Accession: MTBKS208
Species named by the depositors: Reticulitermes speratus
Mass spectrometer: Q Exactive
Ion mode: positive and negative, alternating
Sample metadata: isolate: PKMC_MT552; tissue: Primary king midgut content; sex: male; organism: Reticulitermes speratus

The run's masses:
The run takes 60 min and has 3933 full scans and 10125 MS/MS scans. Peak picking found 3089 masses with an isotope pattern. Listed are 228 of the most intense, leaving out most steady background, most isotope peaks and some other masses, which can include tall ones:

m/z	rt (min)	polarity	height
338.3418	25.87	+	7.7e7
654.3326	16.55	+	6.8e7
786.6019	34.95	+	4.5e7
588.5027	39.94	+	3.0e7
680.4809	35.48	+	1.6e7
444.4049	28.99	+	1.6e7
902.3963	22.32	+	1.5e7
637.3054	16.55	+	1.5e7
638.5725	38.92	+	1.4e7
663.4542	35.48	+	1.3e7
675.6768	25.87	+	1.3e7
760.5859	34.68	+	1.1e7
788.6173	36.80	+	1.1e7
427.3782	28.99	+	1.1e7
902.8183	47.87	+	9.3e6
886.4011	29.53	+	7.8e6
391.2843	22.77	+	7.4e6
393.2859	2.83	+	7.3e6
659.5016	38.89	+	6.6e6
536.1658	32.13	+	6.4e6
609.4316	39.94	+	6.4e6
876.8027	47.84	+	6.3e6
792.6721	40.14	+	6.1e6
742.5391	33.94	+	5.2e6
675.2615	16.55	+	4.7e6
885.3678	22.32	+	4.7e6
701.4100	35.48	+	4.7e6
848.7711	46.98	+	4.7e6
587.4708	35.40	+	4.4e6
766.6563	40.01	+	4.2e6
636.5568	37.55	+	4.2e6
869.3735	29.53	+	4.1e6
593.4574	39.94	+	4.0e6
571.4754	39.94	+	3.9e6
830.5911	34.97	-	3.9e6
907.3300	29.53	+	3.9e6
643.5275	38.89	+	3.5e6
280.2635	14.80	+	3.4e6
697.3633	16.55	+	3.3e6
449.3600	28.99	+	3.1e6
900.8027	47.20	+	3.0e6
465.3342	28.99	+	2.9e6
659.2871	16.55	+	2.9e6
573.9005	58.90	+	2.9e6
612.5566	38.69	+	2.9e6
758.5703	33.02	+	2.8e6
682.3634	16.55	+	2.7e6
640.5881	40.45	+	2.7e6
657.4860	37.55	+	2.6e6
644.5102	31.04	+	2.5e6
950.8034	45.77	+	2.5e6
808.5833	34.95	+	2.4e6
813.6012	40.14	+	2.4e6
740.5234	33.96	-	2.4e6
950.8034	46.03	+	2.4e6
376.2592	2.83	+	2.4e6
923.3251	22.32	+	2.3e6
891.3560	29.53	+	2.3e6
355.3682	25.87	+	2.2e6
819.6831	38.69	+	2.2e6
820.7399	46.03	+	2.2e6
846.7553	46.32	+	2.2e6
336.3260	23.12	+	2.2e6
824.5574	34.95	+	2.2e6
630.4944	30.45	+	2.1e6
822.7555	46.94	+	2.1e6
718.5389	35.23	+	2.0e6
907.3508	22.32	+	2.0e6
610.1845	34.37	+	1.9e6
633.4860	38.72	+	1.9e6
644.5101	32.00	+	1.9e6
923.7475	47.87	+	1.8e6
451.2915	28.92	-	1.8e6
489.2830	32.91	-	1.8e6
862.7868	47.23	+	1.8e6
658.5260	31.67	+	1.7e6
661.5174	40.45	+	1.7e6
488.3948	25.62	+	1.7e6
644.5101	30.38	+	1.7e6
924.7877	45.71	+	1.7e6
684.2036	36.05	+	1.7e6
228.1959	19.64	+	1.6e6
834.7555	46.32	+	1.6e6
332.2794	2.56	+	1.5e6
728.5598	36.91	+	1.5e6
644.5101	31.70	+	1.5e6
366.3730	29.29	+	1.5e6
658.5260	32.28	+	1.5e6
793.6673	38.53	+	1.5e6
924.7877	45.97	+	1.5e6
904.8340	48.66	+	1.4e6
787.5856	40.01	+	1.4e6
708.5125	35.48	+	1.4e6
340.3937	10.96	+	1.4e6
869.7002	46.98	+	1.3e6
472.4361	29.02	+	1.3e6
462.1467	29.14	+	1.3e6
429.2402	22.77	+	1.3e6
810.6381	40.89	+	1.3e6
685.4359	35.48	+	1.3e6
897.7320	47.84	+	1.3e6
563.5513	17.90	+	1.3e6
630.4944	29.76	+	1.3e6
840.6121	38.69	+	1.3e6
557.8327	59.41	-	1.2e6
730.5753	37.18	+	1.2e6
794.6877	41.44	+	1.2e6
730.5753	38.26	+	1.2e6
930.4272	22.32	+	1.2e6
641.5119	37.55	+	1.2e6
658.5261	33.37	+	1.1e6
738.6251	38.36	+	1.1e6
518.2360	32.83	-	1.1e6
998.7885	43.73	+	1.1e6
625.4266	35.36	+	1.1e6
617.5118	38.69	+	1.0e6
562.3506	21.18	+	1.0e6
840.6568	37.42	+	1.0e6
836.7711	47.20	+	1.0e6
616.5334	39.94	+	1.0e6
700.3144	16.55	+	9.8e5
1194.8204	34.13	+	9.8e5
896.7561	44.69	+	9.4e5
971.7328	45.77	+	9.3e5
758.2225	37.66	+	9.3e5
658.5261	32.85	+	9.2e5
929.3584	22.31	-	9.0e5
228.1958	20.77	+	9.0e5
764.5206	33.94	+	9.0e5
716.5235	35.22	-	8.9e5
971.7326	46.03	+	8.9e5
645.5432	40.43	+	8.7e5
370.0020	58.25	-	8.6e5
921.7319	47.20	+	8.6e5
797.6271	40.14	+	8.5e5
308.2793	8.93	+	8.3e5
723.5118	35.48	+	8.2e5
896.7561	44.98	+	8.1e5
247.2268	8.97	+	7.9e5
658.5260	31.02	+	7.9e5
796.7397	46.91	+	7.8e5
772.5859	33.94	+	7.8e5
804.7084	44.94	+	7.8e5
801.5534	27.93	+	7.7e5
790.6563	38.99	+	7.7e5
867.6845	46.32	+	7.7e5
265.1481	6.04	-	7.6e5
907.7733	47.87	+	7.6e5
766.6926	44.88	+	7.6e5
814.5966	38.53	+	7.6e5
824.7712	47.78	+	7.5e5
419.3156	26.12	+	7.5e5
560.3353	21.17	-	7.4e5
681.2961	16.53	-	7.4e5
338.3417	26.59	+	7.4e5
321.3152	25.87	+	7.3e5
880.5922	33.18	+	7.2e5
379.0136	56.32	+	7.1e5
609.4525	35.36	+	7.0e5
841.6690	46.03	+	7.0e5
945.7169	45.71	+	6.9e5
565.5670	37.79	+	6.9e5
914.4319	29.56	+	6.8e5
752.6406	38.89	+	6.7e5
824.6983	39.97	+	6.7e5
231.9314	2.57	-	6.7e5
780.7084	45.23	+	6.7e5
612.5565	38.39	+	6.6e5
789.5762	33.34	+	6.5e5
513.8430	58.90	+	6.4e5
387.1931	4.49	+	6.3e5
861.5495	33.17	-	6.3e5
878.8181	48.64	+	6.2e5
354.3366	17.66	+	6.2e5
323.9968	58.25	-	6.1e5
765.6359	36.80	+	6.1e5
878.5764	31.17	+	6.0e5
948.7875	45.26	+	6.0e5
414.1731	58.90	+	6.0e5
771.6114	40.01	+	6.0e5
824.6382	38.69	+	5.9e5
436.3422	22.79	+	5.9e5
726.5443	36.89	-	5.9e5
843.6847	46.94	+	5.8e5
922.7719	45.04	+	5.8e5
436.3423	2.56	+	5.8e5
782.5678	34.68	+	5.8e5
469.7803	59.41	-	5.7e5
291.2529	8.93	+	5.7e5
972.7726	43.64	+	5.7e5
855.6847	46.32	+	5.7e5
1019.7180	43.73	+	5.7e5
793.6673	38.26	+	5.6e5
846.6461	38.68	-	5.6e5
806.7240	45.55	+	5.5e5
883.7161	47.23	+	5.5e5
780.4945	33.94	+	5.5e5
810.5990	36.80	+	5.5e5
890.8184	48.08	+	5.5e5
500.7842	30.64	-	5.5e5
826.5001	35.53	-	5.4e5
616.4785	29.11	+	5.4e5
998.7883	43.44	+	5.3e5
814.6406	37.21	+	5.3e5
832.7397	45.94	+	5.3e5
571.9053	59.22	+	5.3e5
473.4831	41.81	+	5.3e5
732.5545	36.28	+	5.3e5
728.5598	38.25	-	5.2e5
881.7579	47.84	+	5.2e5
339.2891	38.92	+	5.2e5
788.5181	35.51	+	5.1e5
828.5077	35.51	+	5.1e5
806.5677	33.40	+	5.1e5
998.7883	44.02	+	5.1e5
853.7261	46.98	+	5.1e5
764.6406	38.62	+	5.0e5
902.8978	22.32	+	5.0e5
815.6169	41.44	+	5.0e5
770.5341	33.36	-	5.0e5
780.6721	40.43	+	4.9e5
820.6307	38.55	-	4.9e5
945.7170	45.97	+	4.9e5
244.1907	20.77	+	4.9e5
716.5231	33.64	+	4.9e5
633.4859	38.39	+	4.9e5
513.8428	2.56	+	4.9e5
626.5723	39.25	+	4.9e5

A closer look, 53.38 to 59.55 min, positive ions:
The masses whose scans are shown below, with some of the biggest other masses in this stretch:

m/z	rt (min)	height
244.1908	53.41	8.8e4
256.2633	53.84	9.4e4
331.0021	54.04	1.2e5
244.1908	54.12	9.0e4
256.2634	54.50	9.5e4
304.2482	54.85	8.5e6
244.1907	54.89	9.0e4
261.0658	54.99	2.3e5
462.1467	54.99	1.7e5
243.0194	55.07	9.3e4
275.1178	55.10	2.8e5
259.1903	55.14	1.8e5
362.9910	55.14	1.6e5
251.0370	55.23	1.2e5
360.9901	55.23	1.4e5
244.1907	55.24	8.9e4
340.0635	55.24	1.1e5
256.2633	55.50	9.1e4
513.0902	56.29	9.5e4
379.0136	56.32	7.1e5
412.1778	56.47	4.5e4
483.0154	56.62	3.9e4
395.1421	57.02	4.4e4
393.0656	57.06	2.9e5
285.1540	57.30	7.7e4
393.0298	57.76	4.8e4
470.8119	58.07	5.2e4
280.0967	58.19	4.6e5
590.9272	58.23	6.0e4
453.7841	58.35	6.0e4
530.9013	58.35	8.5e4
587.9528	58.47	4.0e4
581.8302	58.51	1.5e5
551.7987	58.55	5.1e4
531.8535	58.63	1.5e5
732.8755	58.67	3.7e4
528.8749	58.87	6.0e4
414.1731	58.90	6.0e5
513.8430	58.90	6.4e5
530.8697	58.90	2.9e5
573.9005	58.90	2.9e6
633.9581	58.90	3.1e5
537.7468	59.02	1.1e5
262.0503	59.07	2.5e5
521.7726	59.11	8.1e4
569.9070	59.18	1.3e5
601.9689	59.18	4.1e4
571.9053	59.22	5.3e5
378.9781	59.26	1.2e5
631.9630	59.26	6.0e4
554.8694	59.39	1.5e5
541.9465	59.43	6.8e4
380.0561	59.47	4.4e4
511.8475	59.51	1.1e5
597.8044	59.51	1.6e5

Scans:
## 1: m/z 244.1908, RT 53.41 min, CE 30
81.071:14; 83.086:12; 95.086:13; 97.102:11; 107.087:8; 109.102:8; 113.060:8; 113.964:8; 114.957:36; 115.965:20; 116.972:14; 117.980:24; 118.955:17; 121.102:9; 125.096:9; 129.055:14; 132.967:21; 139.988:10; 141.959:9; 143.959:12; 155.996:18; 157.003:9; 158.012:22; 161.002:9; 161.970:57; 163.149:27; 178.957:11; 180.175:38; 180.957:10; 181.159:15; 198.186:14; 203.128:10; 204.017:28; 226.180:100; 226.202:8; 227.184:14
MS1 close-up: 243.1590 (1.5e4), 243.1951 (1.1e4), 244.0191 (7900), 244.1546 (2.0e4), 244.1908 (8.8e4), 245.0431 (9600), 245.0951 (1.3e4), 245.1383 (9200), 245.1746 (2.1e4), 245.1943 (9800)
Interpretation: Likely formula C13H25NO3 ([M+H]+, ion C13H26NO3+). Much of the strong signal is not assigned to this ion.

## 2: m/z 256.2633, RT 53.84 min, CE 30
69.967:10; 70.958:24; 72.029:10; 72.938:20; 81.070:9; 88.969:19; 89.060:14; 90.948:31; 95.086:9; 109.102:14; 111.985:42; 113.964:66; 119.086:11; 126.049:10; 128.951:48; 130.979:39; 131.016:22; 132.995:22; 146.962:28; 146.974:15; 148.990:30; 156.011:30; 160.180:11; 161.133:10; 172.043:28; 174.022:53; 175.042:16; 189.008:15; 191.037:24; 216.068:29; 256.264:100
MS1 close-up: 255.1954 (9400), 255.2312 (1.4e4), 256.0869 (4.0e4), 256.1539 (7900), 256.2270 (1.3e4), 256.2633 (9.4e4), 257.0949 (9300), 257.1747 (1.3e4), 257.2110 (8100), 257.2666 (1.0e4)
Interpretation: Ion formula probably C16H34NO+. This spectrum alone may not be enough to confirm it. Much of the strong signal is not assigned to this ion.

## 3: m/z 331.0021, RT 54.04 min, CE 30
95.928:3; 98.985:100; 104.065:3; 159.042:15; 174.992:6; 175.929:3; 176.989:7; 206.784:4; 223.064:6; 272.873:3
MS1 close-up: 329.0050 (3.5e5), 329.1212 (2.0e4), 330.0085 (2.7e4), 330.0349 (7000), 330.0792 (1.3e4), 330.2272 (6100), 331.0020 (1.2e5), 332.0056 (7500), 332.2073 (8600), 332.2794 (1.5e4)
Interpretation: Reads as inorganic or metal-containing ion. A better scan would help confirm this. (p = 0.78)

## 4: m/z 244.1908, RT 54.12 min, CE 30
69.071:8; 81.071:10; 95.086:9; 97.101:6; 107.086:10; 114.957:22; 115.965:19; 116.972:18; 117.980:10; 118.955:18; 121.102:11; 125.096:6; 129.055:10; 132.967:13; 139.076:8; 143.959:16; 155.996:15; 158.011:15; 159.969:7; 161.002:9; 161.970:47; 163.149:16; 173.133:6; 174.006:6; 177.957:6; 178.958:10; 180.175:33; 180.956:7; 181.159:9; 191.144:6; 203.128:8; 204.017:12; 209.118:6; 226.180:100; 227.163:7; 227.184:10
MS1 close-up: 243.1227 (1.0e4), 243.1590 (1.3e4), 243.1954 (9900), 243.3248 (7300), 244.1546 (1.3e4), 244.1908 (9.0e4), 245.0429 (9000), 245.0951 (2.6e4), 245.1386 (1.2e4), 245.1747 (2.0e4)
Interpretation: [M+H]+ of C13H25NO3; a weak lead is N-Undecanoylglycine, CCCCCCCCCCC(=O)NCC(=O)O or something close to it. Much of the strong signal is not assigned to this ion.

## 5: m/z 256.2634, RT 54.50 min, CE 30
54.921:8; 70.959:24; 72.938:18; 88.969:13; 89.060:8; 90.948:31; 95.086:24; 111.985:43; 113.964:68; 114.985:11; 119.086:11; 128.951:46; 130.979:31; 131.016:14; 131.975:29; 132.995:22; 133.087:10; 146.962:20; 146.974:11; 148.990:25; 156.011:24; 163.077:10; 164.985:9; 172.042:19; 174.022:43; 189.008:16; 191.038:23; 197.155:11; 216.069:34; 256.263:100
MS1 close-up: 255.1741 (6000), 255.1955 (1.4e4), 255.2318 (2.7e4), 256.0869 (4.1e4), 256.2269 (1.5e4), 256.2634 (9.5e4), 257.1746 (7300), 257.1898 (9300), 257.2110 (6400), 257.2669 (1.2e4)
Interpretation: Ion formula probably C16H34NO+. This spectrum alone may not be enough to confirm it. Much of the strong signal is not assigned to this ion.

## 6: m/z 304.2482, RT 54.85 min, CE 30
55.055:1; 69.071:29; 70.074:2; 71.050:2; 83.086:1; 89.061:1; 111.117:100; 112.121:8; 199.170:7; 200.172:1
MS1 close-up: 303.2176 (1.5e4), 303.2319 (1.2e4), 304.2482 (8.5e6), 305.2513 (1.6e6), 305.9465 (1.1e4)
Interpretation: Likely 2,2,4-Trimethyl-1,3-pentadienol diisobutyrate, CC(C)C(=O)OCC(C)(C)C(OC(=O)C(C)C)C(C)C (C16H30O4, [M+NH4]+). (p = 0.87). Likely class: Carboxylic acids and derivatives.
Candidates for C16H30O4 [M+NH4]+, with the chance of each:
- 2,2,4-Trimethyl-1,3-pentadienol diisobutyrate, CC(C)C(=O)OCC(C)(C)C(OC(=O)C(C)C)C(C)C, p=0.87
- (3-butanoyloxy-2,2,4-trimethylpentyl) butanoate, CCCC(=O)OCC(C)(C)C(OC(=O)CCC)C(C)C, p=0.04
- something else, p=0.09
Peak formulas, by exact mass:
- 69.071 C5H9+
- 111.117 C8H15+ loss of C8H19NO4
- 199.170 C12H23O2+ loss of C4H11NO2

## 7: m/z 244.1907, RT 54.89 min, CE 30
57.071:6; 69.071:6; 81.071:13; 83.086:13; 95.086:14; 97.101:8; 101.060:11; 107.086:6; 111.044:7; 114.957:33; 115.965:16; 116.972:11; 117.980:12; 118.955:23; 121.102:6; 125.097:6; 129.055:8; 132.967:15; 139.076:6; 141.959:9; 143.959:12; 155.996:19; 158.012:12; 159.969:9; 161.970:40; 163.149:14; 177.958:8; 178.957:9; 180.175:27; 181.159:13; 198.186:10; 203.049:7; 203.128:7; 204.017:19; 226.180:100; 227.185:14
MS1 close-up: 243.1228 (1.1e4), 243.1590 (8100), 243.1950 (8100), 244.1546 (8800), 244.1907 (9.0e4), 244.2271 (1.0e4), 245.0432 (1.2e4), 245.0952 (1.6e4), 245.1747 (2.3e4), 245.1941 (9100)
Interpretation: Likely formula C13H25NO3 ([M+H]+, ion C13H26NO3+). Much of the strong signal is not assigned to this ion.

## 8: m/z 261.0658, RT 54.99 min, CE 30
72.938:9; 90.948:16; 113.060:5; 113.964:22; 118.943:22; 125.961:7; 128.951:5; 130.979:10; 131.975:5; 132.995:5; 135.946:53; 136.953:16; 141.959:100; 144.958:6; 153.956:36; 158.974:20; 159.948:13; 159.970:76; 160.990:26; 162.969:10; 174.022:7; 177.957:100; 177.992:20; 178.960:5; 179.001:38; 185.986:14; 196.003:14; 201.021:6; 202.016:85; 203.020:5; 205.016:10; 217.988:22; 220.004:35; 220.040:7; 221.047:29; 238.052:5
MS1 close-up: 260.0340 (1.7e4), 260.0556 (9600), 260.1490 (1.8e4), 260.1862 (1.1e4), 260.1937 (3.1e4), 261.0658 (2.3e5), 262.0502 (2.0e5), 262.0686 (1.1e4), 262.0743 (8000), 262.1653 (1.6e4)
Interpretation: Likely iron adduct ion: FeC9H19NO4+. (p = 0.83)

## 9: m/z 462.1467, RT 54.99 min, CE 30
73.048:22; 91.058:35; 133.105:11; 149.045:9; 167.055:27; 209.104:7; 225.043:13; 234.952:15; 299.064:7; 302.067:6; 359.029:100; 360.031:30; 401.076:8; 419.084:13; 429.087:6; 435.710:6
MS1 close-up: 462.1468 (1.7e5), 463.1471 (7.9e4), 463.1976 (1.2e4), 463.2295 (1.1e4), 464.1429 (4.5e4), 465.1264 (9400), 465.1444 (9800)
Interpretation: Reads as siloxane background ion. (p = 0.95)

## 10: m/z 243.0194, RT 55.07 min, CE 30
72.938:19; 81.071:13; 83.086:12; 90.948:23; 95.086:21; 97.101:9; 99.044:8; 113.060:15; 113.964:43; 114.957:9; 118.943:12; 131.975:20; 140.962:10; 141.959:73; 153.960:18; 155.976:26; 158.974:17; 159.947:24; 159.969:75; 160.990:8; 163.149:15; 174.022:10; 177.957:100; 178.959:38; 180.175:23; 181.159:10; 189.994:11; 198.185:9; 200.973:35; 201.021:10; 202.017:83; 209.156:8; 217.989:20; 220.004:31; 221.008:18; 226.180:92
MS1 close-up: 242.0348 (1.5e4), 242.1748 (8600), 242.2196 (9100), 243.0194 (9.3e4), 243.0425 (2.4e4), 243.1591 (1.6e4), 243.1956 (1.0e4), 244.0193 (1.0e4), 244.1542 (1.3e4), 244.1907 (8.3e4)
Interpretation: Reads as inorganic or metal-containing ion. (p = 0.80)

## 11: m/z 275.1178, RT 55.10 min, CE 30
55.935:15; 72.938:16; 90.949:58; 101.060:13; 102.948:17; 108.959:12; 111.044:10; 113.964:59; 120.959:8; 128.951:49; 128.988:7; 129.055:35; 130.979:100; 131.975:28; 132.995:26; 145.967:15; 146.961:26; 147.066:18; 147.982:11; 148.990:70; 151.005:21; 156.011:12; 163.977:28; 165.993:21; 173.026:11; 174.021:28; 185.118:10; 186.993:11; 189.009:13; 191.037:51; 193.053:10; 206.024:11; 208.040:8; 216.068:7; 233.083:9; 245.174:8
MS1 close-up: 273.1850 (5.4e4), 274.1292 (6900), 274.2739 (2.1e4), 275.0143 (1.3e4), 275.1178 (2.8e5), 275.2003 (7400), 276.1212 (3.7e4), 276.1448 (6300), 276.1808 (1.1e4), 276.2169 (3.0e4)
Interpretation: Likely iron adduct ion: FeC11H25NO3+. (p = 0.91)

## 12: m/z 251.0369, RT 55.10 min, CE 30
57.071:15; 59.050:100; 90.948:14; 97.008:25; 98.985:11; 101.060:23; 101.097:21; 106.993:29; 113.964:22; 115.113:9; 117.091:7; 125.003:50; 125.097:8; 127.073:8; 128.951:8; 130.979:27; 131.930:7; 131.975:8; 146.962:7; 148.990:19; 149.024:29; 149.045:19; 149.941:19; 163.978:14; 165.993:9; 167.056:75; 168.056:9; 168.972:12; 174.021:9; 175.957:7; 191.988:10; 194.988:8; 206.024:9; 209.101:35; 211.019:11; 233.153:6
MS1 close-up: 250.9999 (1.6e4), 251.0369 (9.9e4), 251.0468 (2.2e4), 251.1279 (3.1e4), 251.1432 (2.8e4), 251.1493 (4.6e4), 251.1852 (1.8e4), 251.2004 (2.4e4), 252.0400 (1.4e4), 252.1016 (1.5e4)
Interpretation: No confident formula. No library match. The spectrum may be mixed.

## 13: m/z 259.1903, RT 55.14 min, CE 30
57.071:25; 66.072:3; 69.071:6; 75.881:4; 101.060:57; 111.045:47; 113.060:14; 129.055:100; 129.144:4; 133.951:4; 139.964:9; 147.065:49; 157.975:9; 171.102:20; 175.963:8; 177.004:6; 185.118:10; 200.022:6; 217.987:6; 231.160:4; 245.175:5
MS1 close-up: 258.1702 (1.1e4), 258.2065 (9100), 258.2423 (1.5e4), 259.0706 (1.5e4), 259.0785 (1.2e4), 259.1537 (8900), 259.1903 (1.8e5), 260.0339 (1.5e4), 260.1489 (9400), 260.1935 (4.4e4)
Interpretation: Likely formula C14H26O4 ([M+H]+, ion C14H27O4+). (p = 0.95). Likely class: Fatty Acyls.
Peak formulas, by exact mass:
- 57.071 C4H9+
- 69.071 C5H9+ loss of C9H18O4
- 101.060 C5H9O2+ loss of C9H18O2
- 111.045 C6H7O2+
- 113.060 C6H9O2+ loss of C8H18O2
- 129.055 C6H9O3+ loss of C8H18O
- 147.065 C6H11O4+ loss of C8H16
- 171.102 C9H15O3+ loss of C5H12O
- 185.118 C10H17O3+ loss of C4H10O
- 231.160 C12H23O4+ loss of C2H4
- 245.175 C13H25O4+ loss of CH2

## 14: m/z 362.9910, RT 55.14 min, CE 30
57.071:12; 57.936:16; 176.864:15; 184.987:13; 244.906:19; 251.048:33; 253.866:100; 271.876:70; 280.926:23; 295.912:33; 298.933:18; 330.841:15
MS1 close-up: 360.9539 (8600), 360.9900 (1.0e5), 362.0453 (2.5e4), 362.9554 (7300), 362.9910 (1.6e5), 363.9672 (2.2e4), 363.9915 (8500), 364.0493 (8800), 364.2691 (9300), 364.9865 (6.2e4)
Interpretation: Reads as inorganic or metal-containing ion. (p = 0.80)

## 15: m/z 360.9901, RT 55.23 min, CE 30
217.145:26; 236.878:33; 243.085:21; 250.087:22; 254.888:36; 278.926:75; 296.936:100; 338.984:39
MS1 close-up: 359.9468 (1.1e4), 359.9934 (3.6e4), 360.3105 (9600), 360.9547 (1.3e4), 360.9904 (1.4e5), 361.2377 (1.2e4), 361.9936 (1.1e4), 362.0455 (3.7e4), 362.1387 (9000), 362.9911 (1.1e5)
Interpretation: Reads as inorganic or metal-containing ion. (p = 0.80)

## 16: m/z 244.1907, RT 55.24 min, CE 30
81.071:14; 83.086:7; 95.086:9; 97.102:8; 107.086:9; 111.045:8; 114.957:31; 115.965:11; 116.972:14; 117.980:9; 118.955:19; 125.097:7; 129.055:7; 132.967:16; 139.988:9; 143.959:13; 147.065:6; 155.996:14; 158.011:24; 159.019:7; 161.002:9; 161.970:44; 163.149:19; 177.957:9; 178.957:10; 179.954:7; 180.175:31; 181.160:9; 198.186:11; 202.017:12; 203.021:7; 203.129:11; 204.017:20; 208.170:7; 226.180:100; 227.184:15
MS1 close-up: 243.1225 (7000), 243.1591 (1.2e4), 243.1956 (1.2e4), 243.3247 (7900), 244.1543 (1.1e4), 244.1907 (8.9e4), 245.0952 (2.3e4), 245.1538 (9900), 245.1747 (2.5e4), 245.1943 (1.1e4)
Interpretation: Likely formula C13H25NO3 ([M+H]+, ion C13H26NO3+). Much of the strong signal is not assigned to this ion.

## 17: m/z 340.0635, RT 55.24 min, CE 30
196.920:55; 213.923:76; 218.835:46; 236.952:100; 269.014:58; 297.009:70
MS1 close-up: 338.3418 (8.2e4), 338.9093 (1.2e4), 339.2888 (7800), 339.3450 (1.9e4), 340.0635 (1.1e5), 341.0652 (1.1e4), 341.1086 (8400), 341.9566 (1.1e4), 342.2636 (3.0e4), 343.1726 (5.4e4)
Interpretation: Reads as inorganic or metal-containing ion. (p = 0.80)

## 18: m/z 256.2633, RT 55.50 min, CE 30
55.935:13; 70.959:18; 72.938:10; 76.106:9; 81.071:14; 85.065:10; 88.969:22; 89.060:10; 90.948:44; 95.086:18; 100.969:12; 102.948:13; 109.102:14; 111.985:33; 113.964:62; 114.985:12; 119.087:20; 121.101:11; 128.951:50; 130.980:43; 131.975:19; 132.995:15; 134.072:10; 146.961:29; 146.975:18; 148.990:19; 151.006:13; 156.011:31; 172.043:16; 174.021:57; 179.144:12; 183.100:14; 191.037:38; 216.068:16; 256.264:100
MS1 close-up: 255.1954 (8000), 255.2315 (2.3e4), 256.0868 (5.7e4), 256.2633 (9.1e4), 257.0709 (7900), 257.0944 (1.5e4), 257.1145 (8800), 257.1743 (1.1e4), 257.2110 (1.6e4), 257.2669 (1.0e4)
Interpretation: Ion formula probably C16H34NO+. This spectrum alone may not be enough to confirm it. Much of the strong signal is not assigned to this ion.

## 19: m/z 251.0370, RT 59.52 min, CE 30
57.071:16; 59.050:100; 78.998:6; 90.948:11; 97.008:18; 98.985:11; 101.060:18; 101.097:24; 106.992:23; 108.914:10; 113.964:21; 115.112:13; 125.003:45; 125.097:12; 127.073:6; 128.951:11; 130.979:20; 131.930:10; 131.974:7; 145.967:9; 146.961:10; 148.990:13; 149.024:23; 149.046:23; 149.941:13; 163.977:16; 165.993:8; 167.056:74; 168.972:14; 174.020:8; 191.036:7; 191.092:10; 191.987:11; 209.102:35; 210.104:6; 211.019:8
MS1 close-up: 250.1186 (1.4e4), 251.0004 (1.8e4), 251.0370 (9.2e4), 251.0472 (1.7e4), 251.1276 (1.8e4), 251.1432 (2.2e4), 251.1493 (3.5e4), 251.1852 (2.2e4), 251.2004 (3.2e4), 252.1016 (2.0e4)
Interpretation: No confident formula. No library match. The spectrum may be mixed.

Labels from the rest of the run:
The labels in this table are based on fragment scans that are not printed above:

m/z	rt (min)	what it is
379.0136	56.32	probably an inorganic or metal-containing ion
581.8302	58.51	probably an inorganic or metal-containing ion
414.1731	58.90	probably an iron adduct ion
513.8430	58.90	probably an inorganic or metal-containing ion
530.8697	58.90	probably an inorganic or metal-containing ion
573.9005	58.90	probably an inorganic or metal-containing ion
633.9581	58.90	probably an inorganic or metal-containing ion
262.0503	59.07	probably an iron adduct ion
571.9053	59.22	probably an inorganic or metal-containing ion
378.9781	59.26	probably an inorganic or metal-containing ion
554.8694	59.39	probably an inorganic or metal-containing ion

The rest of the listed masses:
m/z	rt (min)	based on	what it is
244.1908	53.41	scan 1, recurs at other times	probably C13H25NO3 [M+H]+ (the spectrum may be mixed) (perhaps background, or a peak's tail)
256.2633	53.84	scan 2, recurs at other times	tentatively C16H34NO+ (the spectrum may be mixed) (perhaps background, or a peak's tail)
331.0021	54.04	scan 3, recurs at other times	probably an inorganic or metal-containing ion (perhaps background, or a peak's tail)
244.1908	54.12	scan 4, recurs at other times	tentatively N-Undecanoylglycine or an isomer, C13H25NO3 [M+H]+ (the spectrum may be mixed) (perhaps background, or a peak's tail)
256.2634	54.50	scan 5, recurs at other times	tentatively C16H34NO+ (the spectrum may be mixed) (perhaps background, or a peak's tail)
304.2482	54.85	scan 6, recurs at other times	likely 2,2,4-Trimethyl-1,3-pentadienol diisobutyrate, C16H30O4 [M+NH4]+, usually a lab contaminant (perhaps background, or a peak's tail)
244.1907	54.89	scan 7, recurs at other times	probably C13H25NO3 [M+H]+ (the spectrum may be mixed) (perhaps background, or a peak's tail)
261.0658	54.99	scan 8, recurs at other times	probably an iron adduct ion (perhaps background, or a peak's tail)
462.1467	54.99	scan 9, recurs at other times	probably a siloxane background ion (perhaps background, or a peak's tail)
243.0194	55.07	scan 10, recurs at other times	probably an inorganic or metal-containing ion (perhaps background, or a peak's tail)
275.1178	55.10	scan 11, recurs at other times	probably an iron adduct ion (perhaps background, or a peak's tail)
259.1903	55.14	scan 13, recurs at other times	probably C14H26O4 [M+H]+ (perhaps background, or a peak's tail)
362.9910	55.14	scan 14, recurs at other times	probably an inorganic or metal-containing ion (perhaps background, or a peak's tail)
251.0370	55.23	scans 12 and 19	no label
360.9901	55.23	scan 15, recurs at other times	probably an inorganic or metal-containing ion (perhaps background, or a peak's tail)
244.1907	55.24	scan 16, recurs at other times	probably C13H25NO3 [M+H]+ (the spectrum may be mixed) (perhaps background, or a peak's tail)
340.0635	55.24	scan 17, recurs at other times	probably an inorganic or metal-containing ion (perhaps background, or a peak's tail)
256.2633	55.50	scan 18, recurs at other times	tentatively C16H34NO+ (the spectrum may be mixed) (perhaps background, or a peak's tail)
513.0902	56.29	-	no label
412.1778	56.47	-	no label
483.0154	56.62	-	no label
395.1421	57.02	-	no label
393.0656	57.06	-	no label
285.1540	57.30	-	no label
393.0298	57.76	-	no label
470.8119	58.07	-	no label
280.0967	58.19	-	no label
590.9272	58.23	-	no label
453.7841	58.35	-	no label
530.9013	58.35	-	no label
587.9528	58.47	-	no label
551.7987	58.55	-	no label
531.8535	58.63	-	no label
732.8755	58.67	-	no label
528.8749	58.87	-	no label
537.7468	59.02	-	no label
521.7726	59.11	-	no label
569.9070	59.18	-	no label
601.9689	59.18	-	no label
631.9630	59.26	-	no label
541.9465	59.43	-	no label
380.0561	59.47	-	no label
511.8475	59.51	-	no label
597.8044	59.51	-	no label